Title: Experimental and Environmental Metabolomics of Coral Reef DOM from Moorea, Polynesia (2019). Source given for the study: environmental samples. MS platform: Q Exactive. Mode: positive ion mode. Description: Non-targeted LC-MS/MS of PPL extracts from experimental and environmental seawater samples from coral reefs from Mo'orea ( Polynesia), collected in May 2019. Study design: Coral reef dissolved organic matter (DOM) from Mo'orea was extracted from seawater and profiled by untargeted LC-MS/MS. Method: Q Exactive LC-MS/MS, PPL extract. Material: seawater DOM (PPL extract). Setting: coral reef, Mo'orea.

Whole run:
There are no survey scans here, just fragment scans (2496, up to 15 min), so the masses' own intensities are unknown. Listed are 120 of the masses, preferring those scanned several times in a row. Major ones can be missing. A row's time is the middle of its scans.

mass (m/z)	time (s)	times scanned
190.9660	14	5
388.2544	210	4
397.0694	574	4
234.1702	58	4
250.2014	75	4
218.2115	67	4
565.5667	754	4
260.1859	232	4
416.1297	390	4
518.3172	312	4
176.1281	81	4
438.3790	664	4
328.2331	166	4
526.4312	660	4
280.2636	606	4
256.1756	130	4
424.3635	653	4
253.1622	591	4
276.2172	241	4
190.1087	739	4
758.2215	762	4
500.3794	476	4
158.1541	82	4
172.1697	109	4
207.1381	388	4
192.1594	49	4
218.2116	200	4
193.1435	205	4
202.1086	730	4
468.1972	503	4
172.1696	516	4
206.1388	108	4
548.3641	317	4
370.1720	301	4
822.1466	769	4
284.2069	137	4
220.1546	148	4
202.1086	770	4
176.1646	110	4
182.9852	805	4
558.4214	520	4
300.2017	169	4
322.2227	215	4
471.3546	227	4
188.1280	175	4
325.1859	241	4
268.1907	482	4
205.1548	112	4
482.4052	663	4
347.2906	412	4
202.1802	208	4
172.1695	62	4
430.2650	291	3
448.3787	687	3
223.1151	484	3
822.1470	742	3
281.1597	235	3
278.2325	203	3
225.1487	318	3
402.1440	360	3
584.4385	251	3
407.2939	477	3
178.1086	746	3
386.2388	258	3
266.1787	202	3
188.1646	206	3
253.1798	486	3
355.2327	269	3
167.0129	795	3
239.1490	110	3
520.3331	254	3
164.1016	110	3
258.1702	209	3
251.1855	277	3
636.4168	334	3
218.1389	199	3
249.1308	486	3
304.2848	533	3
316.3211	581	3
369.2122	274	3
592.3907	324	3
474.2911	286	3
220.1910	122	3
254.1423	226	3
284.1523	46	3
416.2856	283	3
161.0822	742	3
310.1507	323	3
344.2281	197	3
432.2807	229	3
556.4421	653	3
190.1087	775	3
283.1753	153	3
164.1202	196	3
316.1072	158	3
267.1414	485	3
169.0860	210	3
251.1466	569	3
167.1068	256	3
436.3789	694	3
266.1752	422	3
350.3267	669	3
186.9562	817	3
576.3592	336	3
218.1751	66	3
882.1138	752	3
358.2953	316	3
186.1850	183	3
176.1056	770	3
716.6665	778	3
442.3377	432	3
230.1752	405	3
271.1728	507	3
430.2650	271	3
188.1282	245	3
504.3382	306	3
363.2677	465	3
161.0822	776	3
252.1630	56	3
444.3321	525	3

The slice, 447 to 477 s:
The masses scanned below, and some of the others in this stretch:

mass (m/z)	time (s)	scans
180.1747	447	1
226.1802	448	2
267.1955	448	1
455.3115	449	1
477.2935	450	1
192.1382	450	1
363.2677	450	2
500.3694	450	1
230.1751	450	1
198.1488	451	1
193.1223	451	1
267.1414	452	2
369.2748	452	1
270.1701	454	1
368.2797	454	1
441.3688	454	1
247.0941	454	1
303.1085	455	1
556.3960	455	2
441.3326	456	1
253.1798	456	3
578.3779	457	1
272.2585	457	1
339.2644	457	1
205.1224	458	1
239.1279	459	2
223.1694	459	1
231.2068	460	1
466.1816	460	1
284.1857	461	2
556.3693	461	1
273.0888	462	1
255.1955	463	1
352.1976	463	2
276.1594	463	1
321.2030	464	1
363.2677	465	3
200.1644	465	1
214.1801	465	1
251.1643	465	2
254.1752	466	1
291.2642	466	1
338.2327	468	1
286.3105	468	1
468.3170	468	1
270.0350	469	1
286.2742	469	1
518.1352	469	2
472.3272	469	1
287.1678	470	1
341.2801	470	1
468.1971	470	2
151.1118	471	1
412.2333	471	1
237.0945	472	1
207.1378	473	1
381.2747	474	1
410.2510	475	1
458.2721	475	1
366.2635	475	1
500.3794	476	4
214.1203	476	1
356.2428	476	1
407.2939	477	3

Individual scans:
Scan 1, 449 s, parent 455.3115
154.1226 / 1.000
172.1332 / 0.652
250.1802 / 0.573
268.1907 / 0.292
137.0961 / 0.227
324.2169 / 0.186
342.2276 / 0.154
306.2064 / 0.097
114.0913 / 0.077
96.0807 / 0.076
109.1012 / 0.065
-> The ion is C24H43N2O6+. Estimated probability 0.91.

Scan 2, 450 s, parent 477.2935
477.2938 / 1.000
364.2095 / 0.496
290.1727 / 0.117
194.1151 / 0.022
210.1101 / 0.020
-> Fragment formulas: 364.2095 C18H31NNaO5+, 290.1727 C15H25NNaO3+, 210.1101 C9H17NNaO3+, 194.1151 C9H17NNaO2+. Ion formula probably C24H42N2NaO6+. Estimated probability 0.67.
Ranked candidates for C24H42N2O6 [M+Na]+: 11% CCC(C)C1NC(=O)C(C(C)C)OC(=O)C(CC(C)C)OC(=O)C(CC(C)C)N(C)C1=O (in silico); 6% CCC(C)C1C(=O)OC(C(C)C)C(=O)N(C)C(C(C)CC)C(=O)OC(C(C)C)C(=O)N1C; 83% not listed

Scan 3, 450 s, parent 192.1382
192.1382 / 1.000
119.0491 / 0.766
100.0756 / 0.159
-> Assigned product ions: 119.0491 C8H7O+, 100.0756 C5H10NO+. Best structure, with high confidence: DEET, CCN(CC)C(=O)c1cccc(C)c1 (C12H17NO, [M+H]+). Estimated probability 0.94.
Ranked candidates for C12H17NO [M+H]+: 94% DEET, CCN(CC)C(=O)c1cccc(C)c1; 6% not listed

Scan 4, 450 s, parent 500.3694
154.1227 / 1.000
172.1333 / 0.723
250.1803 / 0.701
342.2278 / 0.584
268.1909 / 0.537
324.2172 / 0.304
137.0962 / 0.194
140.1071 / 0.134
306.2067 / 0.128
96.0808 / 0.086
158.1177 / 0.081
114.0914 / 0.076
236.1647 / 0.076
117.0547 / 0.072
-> By mass alone: 172.1333 C9H18NO2+, 154.1227 C9H16NO+, 140.1071 C8H14NO+, 137.0962 C9H13O+, 96.0808 C6H10N+. Formula candidates: C26H50N3O6+ 0.59.

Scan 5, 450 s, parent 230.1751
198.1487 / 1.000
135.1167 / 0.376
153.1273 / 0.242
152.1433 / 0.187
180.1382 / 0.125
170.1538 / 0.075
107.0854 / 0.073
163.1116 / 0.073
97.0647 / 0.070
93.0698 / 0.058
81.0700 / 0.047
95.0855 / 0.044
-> Fragments: 198.1487 C11H20NO2+, 180.1382 C11H18NO+, 170.1538 C10H20NO+, 153.1273 C10H17O+, 152.1433 C10H18N+, 135.1167 C10H15+. Ion C12H24NO3+, likely [M+H]+ of C12H23NO3; structure open. Estimated probability 1.00.

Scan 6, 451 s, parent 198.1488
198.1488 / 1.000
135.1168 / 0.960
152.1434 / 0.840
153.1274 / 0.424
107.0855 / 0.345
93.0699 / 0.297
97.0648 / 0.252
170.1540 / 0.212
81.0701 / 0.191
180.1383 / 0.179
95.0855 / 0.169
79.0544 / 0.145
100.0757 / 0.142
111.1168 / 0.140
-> Assigned product ions: 152.1434 C10H18N+, 135.1168 C10H15+. The ion is C11H20NO2+. Estimated probability 1.00.

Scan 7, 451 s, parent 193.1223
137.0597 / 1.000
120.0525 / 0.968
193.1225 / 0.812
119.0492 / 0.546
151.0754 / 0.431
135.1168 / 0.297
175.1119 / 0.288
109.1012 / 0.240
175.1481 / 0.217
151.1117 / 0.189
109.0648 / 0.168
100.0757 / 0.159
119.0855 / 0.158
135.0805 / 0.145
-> Assigned product ions: 137.0597 C8H9O2+, 119.0492 C8H7O+. The ion is C12H17O2+. Estimated probability 1.00.

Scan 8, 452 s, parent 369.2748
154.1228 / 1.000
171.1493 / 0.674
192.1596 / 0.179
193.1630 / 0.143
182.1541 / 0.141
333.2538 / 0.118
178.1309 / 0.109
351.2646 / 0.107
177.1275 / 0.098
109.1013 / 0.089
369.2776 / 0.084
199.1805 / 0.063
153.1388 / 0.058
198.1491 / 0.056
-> Fragment formulas: 171.1493 C9H19N2O+, 154.1228 C9H16NO+. The ion is C20H37N2O4+. Estimated probability 0.98.

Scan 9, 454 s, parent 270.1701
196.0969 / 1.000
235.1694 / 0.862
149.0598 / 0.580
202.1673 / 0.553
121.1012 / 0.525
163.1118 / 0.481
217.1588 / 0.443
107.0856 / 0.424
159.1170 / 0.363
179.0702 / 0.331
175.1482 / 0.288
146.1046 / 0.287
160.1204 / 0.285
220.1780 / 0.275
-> Fragments: 196.0969 C10H14NO3+, 121.1012 C9H13+. The ion is C14H24NO4+. Estimated probability 0.95.

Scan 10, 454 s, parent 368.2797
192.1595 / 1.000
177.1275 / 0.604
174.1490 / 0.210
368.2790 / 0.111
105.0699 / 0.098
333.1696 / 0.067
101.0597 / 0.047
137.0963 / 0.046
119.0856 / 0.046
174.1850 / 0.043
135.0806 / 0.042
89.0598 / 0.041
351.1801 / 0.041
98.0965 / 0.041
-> The ion is C21H38NO4+. Estimated probability 1.00.

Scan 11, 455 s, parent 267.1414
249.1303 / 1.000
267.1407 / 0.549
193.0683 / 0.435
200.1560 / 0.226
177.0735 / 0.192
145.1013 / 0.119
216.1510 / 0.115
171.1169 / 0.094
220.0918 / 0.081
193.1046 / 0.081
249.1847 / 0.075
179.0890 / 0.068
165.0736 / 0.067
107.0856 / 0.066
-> Assigned product ions: 249.1303 C15H21OS+, 193.1046 C12H17S+, 193.0683 C11H13OS+, 177.0735 C11H13S+, 171.1169 C13H15+, 145.1013 C11H13+. The ion is C15H23O2S+. Estimated probability 0.91.

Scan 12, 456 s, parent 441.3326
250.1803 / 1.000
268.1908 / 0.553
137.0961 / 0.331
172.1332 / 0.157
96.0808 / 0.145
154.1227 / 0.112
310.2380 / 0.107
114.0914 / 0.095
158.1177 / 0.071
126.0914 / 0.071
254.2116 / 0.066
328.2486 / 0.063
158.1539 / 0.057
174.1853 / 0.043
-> Fragment formulas: 268.1908 C15H26NO3+, 250.1803 C15H24NO2+, 172.1332 C9H18NO2+, 154.1227 C9H16NO+, 137.0961 C9H13O+, 96.0808 C6H10N+. Ion formula probably C24H45N2O5+. Estimated probability 0.59.

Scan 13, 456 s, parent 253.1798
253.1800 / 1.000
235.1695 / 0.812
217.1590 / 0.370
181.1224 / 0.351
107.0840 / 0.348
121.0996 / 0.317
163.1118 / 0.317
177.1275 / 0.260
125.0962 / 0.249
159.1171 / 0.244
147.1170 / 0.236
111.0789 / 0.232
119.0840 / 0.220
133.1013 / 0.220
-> Peaks explained: 235.1695 C15H23O2+, 217.1590 C15H21O+. The ion is C15H25O3+. Estimated probability 1.00.

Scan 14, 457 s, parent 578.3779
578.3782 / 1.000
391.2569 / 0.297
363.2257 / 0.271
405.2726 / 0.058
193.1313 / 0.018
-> Fragments: 391.2569 C20H36N2NaO4+, 363.2257 C18H32N2NaO4+. Ion C29H53N3NaO7+, likely [M+Na]+ of C29H53N3O7; structure open. Estimated probability 0.84.

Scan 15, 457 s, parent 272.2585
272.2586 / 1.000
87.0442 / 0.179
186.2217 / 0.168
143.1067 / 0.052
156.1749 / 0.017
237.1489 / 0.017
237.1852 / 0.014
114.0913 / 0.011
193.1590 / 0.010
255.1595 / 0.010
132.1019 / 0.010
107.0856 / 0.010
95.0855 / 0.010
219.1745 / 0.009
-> Fragments: 186.2217 C12H28N+, 87.0442 C4H7O2+. The ion is C16H34NO2+. Estimated probability 1.00.

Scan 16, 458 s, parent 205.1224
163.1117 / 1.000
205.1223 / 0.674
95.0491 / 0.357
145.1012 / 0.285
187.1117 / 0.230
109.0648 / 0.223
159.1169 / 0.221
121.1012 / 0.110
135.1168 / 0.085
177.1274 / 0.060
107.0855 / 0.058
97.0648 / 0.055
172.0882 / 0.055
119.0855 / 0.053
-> Fragment formulas: 163.1117 C11H15O+, 95.0491 C6H7O+. The ion is C13H17O2+. Estimated probability 1.00.

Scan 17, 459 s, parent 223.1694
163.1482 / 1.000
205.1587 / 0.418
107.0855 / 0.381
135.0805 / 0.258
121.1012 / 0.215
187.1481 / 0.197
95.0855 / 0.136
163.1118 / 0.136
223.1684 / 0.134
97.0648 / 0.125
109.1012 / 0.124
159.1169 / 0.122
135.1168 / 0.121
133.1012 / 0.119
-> Peaks explained: 205.1587 C14H21O+, 163.1482 C12H19+. Ion C14H23O2+, likely [M+H]+ of C14H22O2; structure open. Estimated probability 0.84.

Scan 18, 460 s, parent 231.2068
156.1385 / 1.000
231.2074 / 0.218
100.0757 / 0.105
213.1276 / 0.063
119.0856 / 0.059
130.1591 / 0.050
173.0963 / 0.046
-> Fragment formulas: 156.1385 C9H18NO+, 130.1591 C8H20N+, 119.0856 C9H11+, 100.0757 C5H10NO+. Ion C12H27N2O2+, likely [M+H]+ of C12H26N2O2; structure open. Estimated probability 0.96.
Ranked candidates for C12H26N2O2 [M+H]+: 10% 1,1-dibutyl-3-(3-hydroxypropyl)urea, CCCCN(CCCC)C(=O)NCCCO; 90% not listed

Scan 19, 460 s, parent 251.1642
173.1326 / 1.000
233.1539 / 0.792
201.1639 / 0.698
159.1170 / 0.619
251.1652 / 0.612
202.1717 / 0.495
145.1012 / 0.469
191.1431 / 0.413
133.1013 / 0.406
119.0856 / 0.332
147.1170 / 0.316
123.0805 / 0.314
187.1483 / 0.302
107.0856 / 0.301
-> Fragments: 233.1539 C15H21O2+, 191.1431 C13H19O+, 173.1326 C13H17+, 159.1170 C12H15+, 145.1012 C11H13+, 133.1013 C10H13+. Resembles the [M+H-H2O]+ spectrum of Walleminone (C=C1CC(O)C(O)C(C)C(=O)CC2C1CC2(C)C, m/z 235.1693); the precursor differs by +O. Ion formula C15H23O3+. Treat the relationship as a lead only.

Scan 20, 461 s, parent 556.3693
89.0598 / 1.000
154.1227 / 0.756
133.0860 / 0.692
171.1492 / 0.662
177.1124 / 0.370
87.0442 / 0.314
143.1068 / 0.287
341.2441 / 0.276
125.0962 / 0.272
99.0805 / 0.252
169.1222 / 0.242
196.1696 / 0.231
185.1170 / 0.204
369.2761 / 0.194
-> By mass alone: 171.1492 C9H19N2O+, 154.1227 C9H16NO+, 133.0860 C6H13O3+, 89.0598 C4H9O2+, 87.0442 C4H7O2+. Often a marker: 133.0860 (polyethylene glycol unit), 89.0598 (polyethylene glycol unit); isomers are possible.

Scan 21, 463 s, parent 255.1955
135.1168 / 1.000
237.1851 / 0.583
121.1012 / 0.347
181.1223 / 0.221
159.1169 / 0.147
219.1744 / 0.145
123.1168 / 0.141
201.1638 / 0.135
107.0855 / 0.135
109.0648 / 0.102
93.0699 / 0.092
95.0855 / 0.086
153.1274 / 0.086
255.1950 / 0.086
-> Fragment formulas: 237.1851 C15H25O2+, 219.1744 C15H23O+, 181.1223 C11H17O2+, 159.1169 C12H15+, 135.1168 C10H15+, 121.1012 C9H13+. Ion C15H27O3+, likely [M+H]+ of C15H26O3; structure open. Estimated probability 0.91.

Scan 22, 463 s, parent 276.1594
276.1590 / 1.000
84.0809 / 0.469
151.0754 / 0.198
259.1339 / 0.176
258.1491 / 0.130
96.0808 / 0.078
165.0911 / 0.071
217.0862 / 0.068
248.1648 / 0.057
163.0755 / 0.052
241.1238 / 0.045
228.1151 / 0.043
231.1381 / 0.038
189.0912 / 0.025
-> Assigned ions: 259.1339 C16H19O3+, 258.1491 C16H20NO2+, 165.0911 C10H13O2+, 151.0754 C9H11O2+, 96.0808 C6H10N+, 84.0809 C5H10N+. The ion is C16H22NO3+. Estimated probability 1.00.

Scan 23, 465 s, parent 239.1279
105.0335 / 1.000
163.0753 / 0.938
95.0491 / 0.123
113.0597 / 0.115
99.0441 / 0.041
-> Assigned product ions: 163.0753 C10H11O2+, 113.0597 C6H9O2+, 105.0335 C7H5O+, 99.0441 C5H7O2+, 95.0491 C6H7O+. Ion C13H19O4+, likely [M+H]+ of C13H18O4; structure open. Estimated probability 0.99. Class: Benzene and substituted derivatives.

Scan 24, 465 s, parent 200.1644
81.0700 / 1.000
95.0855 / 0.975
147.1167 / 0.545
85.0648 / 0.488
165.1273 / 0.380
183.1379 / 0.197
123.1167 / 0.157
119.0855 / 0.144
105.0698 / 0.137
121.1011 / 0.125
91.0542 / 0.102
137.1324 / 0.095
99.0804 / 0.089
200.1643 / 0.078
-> Assigned product ions: 147.1167 C11H15+, 95.0855 C7H11+, 85.0648 C5H9O+, 81.0700 C6H9+. The ion is C11H22NO2+. Estimated probability 0.96.

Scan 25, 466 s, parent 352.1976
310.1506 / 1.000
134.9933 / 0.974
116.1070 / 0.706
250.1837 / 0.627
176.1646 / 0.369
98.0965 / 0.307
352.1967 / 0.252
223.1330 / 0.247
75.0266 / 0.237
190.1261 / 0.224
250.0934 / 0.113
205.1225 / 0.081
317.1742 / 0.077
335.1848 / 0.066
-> Precursor loses C3H6 to 310.1506, C6H8O6 to 176.1646. By mass alone: 116.1070 C6H14NO+, 98.0965 C6H12N+. Formula candidates: C16H34NO3S2+ 0.27.

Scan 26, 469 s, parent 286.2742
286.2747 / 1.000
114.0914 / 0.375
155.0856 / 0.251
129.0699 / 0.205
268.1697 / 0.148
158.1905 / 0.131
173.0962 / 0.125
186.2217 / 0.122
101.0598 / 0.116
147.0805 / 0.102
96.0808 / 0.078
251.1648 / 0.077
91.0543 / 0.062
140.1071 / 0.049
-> Assigned ions: 186.2217 C12H28N+, 158.1905 C10H24N+, 114.0914 C6H12NO+, 101.0598 C5H9O2+. Ion C17H36NO2+, likely [M+H]+ of C17H35NO2; structure open.

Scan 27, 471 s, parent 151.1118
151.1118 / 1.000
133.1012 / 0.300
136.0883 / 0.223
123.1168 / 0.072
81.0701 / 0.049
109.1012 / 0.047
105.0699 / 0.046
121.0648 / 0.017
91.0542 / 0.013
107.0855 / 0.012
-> Assigned ions: 133.1012 C10H13+, 123.1168 C9H15+, 81.0701 C6H9+. The ion is C10H15O+. Estimated probability 1.00.

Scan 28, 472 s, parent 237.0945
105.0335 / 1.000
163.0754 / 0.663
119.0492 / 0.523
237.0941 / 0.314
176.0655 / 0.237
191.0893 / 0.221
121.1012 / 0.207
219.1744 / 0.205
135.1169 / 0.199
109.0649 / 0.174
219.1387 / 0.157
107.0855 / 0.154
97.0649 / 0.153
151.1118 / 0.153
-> Fragment formulas: 191.0893 C12H15S+, 163.0754 C10H11O2+, 119.0492 C8H7O+, 105.0335 C7H5O+. The ion is C13H17O2S+. Estimated probability 0.98.

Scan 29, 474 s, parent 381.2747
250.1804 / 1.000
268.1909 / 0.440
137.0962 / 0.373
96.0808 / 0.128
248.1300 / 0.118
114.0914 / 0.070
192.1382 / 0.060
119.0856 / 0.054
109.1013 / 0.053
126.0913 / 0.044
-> Formula candidates: C21H37N2O4+ 0.81. Top candidate: [M+H]+ of C21H36N2O4. Under C21H37N2O4+: assigned product ions: 268.1909 C15H26NO3+, 250.1804 C15H24NO2+.

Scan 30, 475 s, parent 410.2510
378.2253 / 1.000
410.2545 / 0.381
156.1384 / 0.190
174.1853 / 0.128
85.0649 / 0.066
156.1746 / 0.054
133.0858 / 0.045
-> Precursor loses CH4O to 378.2253. By mass alone: 174.1853 C10H24NO+, 156.1746 C10H22N+, 156.1384 C9H18NO+, 85.0649 C5H9O+.

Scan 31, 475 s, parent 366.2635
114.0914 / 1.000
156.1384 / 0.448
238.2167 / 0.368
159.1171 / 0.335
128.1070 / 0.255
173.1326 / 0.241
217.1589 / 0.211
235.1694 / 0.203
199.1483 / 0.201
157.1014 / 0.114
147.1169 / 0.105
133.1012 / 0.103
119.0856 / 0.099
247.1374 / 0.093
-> Fragments: 156.1384 C9H18NO+, 114.0914 C6H12NO+. Ion formula probably C21H36NO4+. Estimated probability 0.84.

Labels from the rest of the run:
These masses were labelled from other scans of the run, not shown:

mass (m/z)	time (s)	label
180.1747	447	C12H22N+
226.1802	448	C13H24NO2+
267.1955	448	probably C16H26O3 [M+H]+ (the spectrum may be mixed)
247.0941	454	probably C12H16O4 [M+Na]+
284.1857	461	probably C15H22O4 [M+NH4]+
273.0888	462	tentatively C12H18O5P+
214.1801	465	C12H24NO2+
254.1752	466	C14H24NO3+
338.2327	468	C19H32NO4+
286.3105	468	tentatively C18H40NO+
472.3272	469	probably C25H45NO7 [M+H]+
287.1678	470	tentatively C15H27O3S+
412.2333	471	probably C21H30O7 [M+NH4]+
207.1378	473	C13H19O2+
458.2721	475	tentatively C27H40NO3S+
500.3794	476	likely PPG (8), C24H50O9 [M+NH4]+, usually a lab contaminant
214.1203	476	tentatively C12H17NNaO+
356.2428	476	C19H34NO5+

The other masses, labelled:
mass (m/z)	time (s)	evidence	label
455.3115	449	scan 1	C24H43N2O6+
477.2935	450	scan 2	tentatively C24H42N2NaO6+
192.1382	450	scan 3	DEET, C12H17NO [M+H]+
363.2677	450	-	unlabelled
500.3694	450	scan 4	unlabelled
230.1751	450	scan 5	probably C12H23NO3 [M+H]+
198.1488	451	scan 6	C11H20NO2+
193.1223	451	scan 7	C12H17O2+
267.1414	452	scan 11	C15H23O2S+
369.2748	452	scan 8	C20H37N2O4+
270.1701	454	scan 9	C14H24NO4+
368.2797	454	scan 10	C21H38NO4+
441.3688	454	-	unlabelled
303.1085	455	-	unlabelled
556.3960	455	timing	probably [M+H]+ of the molecule that gives 578.3779 (C29H53N3O7)
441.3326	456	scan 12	tentatively C24H45N2O5+
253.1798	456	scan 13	C15H25O3+
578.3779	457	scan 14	probably C29H53N3O7 [M+Na]+
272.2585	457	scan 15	C16H34NO2+
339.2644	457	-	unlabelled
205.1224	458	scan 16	C13H17O2+
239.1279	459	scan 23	probably C13H18O4 [M+H]+
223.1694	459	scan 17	probably C14H22O2 [M+H]+
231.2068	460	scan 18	probably C12H26N2O2 [M+H]+
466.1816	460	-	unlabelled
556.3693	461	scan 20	unlabelled
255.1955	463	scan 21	probably C15H26O3 [M+H]+
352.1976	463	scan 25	unlabelled
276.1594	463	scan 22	C16H22NO3+
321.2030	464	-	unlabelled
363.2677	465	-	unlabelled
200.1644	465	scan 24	C11H22NO2+
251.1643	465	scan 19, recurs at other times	C15H23O3+ (perhaps background, or a peak's tail)
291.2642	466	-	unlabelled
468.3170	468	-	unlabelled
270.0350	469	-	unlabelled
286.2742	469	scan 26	probably C17H35NO2 [M+H]+
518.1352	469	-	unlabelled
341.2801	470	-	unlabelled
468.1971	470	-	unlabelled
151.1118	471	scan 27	C10H15O+
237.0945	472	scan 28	C13H17O2S+
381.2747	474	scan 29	unlabelled
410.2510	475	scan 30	unlabelled
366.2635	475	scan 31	tentatively C21H36NO4+
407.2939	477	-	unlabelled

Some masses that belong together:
- At 457 s, 2 masses probably come from one molecule, C29H53N3O7: 578.3779 [M+Na]+ and 556.3960 [M+H]+.